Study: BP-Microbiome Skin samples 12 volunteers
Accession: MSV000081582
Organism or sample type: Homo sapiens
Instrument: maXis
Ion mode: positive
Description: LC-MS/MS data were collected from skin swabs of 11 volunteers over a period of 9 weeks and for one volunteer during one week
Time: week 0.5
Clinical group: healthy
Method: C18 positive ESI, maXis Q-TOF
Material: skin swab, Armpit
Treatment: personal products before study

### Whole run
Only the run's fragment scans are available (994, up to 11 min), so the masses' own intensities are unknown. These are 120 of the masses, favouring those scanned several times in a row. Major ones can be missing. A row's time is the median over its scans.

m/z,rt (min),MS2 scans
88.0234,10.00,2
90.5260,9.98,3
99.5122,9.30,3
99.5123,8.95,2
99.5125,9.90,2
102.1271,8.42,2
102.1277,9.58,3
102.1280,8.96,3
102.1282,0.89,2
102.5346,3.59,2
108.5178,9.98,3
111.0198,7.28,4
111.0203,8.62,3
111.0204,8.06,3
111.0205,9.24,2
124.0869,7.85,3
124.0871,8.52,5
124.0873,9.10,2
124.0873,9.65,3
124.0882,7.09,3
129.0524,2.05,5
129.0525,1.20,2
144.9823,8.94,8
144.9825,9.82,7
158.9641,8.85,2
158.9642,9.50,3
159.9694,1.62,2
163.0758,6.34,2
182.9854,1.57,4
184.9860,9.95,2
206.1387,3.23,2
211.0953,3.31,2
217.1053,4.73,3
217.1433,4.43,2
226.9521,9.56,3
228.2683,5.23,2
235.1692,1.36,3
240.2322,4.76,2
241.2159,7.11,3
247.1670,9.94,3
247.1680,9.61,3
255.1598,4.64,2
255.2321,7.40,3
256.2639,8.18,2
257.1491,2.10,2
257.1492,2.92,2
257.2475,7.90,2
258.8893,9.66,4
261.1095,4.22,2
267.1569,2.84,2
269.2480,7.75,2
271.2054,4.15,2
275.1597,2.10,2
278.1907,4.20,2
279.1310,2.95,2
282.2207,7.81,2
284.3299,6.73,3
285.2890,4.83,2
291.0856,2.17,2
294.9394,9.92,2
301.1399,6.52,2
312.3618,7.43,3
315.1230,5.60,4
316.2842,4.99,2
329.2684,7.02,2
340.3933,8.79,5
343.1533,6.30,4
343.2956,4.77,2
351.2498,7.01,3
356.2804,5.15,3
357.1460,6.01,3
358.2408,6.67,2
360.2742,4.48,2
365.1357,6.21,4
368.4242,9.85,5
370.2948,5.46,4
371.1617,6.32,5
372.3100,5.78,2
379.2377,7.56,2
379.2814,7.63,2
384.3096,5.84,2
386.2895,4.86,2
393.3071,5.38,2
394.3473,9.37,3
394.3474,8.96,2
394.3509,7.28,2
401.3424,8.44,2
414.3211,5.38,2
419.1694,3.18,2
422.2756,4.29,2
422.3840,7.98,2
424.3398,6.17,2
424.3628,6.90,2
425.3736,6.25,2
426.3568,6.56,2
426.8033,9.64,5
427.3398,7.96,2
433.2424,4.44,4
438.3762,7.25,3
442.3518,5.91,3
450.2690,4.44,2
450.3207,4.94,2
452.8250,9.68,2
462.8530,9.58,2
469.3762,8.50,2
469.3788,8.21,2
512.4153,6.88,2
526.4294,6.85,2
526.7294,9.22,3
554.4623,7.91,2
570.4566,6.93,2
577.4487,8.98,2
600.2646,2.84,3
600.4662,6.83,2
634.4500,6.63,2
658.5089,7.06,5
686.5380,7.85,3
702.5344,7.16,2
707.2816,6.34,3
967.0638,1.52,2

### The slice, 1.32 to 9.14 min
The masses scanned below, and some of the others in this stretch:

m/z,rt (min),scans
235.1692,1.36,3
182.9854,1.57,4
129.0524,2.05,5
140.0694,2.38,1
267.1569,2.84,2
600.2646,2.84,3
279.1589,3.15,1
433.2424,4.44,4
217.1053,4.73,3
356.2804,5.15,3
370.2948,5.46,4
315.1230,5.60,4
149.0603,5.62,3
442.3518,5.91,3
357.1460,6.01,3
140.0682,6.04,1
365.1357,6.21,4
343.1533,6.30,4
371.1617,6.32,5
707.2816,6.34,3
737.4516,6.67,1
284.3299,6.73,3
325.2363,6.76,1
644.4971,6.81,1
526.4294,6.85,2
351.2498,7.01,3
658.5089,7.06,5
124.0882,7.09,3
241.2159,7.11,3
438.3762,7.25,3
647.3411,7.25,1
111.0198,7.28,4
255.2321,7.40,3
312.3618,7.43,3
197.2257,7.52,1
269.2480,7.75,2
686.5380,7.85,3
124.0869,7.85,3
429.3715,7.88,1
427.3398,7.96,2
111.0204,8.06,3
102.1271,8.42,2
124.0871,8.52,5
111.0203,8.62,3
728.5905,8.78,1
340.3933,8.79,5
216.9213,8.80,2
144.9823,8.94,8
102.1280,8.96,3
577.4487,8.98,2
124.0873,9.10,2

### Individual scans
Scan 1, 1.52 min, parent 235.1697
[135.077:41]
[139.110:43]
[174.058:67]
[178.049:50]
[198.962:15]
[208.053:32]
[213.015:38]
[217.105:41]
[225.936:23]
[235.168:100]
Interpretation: Ion formula probably C15H23O2+. This scan alone may not settle the call. Much of the strong signal is not assigned to this ion.

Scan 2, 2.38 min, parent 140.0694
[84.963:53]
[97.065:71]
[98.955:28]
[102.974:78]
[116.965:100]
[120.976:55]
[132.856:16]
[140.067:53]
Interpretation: Ion formula probably C5H11NNaO2+. This ion alone may not settle the call. Much of the strong signal is not assigned to this ion.

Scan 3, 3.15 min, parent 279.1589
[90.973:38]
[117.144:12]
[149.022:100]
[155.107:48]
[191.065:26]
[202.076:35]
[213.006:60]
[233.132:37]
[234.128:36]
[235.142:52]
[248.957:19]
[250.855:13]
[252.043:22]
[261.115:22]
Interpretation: Ion formula probably C16H23O4+. Much of the strong signal is not assigned to this ion.

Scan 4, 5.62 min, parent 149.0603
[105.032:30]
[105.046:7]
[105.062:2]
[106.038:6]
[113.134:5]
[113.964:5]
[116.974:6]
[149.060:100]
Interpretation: Ion formula probably C9H9O2+.
Possible structures for C9H10O3 [M+H-H2O]+ (probability):
- 0.46 2-Hydroxyethyl benzoate, O=C(OCCO)c1ccccc1
- 0.54 other
Peaks:
- m/z 105.032 C7H5O+ (C2H4O lost)
- m/z 149.060 C9H9O2+ precursor

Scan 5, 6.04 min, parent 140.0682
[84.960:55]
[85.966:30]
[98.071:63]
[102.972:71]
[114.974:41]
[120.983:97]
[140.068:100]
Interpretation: Ion formula probably C5H11NNaO2+. This ion alone may not settle the call. Much of the strong signal is not assigned to this ion.

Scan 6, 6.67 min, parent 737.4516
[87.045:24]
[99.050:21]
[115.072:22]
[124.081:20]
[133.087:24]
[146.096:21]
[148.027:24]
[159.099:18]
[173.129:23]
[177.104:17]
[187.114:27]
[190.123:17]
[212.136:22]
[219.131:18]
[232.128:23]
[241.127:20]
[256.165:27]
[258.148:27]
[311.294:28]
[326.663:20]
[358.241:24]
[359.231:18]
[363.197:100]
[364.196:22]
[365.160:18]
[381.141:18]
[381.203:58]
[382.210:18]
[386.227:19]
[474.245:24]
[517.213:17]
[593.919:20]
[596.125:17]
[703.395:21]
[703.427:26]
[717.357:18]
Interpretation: Low-mass fragments fit 146.096 C10H12N+, 87.045 C4H7O2+.

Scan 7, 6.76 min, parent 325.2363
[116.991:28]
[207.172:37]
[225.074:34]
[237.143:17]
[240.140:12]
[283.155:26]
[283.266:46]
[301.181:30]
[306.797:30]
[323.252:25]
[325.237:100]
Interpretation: Ion formula probably C17H34NaO4+. This ion alone may not settle the call. Much of the strong signal is not assigned to this ion.

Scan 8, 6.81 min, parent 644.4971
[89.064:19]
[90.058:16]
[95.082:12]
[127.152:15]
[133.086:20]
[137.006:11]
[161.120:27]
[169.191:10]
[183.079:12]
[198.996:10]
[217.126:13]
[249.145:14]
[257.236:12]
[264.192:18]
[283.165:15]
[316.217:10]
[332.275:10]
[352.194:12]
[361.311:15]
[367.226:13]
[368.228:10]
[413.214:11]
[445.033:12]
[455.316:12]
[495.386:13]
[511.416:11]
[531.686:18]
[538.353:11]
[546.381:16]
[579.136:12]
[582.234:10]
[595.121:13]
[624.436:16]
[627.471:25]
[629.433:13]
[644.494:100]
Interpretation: Ion formula probably C32H70NO11+. This scan alone may not settle the call.

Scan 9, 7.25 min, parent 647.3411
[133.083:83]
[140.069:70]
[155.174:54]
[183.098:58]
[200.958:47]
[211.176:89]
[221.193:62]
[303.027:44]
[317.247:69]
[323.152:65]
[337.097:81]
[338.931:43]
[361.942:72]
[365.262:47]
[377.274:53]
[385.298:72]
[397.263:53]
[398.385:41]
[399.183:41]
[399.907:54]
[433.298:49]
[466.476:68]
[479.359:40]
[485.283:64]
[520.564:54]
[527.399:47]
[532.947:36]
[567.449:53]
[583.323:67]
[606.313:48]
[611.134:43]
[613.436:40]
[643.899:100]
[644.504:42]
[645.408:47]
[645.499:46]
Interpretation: Neutral losses: CH2O2 + H2O to 583.323, C6H10O5 to 485.283.

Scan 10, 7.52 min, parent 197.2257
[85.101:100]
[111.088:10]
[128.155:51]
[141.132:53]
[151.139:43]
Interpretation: Ion formula probably C14H29+.
Peaks:
- m/z 85.101 C6H13+

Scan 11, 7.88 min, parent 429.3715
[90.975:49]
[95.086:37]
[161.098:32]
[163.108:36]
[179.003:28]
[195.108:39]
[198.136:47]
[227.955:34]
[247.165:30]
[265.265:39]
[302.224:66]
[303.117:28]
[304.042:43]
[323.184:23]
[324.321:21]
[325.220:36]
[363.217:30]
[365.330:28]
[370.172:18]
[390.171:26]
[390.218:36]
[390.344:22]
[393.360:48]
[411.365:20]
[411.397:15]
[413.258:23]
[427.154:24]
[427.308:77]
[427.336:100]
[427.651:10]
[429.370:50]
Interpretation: Ion formula probably C29H49O2+. The call may need more than this one scan. Much of the strong signal is not assigned to this ion.

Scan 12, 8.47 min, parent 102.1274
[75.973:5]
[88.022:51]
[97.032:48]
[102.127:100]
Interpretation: Ion formula probably C6H16N+.

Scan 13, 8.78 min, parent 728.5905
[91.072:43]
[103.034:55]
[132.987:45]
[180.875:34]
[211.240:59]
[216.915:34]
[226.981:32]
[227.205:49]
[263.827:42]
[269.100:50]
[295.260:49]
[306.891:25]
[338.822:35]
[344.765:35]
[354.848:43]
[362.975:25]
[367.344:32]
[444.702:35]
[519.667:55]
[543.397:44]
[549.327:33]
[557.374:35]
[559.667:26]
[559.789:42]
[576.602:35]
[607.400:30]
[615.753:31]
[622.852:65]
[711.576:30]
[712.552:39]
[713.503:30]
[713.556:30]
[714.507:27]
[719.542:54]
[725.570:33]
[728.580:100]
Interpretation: Ion formula probably C38H82NO11+. This scan alone may not settle the call. Much of the strong signal is not assigned to this ion.

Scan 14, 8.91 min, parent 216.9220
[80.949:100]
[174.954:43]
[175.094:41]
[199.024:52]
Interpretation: Ion formula probably C5H4Cl3O3+. Much of the strong signal is not assigned to this ion.

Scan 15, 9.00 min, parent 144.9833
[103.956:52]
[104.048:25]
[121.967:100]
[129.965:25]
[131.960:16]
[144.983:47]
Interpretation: Likely inorganic or metal-containing ion.

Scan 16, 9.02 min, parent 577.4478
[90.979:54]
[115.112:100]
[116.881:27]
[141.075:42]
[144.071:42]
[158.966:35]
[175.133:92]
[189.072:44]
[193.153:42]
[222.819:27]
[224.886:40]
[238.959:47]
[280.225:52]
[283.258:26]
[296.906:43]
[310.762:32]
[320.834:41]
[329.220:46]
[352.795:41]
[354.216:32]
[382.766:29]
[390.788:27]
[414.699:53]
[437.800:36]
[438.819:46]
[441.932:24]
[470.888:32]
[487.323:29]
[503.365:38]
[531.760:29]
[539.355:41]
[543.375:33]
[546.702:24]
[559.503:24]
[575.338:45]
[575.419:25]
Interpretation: Ion formula probably C35H61O6+. This scan alone may not settle the call. Much of the strong signal is not assigned to this ion.

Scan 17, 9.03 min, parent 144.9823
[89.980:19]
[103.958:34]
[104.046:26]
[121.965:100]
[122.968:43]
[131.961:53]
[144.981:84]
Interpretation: Likely inorganic or metal-containing ion.

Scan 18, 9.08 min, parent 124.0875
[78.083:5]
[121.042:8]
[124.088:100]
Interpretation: Ion formula probably C6H10N3+. This scan alone may not settle the call.

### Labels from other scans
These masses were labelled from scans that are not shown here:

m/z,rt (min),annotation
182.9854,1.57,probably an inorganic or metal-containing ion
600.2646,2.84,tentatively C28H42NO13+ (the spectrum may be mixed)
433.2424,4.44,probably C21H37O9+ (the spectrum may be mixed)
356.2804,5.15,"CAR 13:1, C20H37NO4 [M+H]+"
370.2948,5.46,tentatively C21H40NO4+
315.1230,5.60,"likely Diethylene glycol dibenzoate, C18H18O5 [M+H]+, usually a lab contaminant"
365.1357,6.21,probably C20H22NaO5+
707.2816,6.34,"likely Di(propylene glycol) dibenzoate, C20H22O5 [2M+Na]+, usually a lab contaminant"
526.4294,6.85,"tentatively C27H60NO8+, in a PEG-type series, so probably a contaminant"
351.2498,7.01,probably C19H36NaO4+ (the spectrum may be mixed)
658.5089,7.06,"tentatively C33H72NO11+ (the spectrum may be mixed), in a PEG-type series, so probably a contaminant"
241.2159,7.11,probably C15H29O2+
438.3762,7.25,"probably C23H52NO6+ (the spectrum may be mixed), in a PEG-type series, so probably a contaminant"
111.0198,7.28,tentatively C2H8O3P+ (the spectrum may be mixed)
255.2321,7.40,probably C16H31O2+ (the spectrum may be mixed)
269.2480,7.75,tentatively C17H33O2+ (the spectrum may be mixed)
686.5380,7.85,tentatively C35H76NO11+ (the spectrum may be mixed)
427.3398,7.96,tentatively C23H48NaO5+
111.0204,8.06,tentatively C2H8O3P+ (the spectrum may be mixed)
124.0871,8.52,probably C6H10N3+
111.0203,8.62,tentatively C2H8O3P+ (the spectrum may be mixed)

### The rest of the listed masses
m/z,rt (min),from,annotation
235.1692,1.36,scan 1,tentatively C15H23O2+ (the spectrum may be mixed)
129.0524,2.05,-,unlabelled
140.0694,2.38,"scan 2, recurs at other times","tentatively C5H11NNaO2+ (the spectrum may be mixed) (perhaps background, or a peak's tail)"
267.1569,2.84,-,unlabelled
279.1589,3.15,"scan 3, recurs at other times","tentatively C16H23O4+ (the spectrum may be mixed) (perhaps background, or a peak's tail)"
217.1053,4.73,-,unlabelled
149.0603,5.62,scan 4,tentatively C9H9O2+
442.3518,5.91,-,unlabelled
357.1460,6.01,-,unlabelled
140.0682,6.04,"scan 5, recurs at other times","tentatively C5H11NNaO2+ (the spectrum may be mixed) (perhaps background, or a peak's tail)"
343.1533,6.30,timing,"probably [M+H]+ of the molecule that gives 707.2816 (likely Di(propylene glycol) dibenzoate), usually a lab contaminant"
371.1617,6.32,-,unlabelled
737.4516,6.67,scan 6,unlabelled
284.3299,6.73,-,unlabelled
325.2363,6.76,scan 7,tentatively C17H34NaO4+ (the spectrum may be mixed)
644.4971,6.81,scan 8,"tentatively C32H70NO11+, in a PEG-type series, so probably a contaminant"
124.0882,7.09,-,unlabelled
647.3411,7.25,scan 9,unlabelled
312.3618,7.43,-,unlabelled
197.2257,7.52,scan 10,tentatively C14H29+
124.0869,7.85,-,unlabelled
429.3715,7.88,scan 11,tentatively C29H49O2+ (the spectrum may be mixed)
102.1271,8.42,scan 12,tentatively C6H16N+
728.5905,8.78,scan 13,tentatively C38H82NO11+ (the spectrum may be mixed)
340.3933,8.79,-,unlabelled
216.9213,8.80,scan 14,tentatively C5H4Cl3O3+ (the spectrum may be mixed)
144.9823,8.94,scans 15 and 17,probably an inorganic or metal-containing ion
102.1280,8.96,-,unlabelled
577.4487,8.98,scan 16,tentatively C35H61O6+ (the spectrum may be mixed)
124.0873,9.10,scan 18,tentatively C6H10N3+

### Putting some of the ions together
- At 6.34 min, 2 masses probably come from one molecule, likely Di(propylene glycol) dibenzoate (C20H22O5), usually a lab contaminant: 707.2816 [2M+Na]+ and 343.1533 [M+H]+.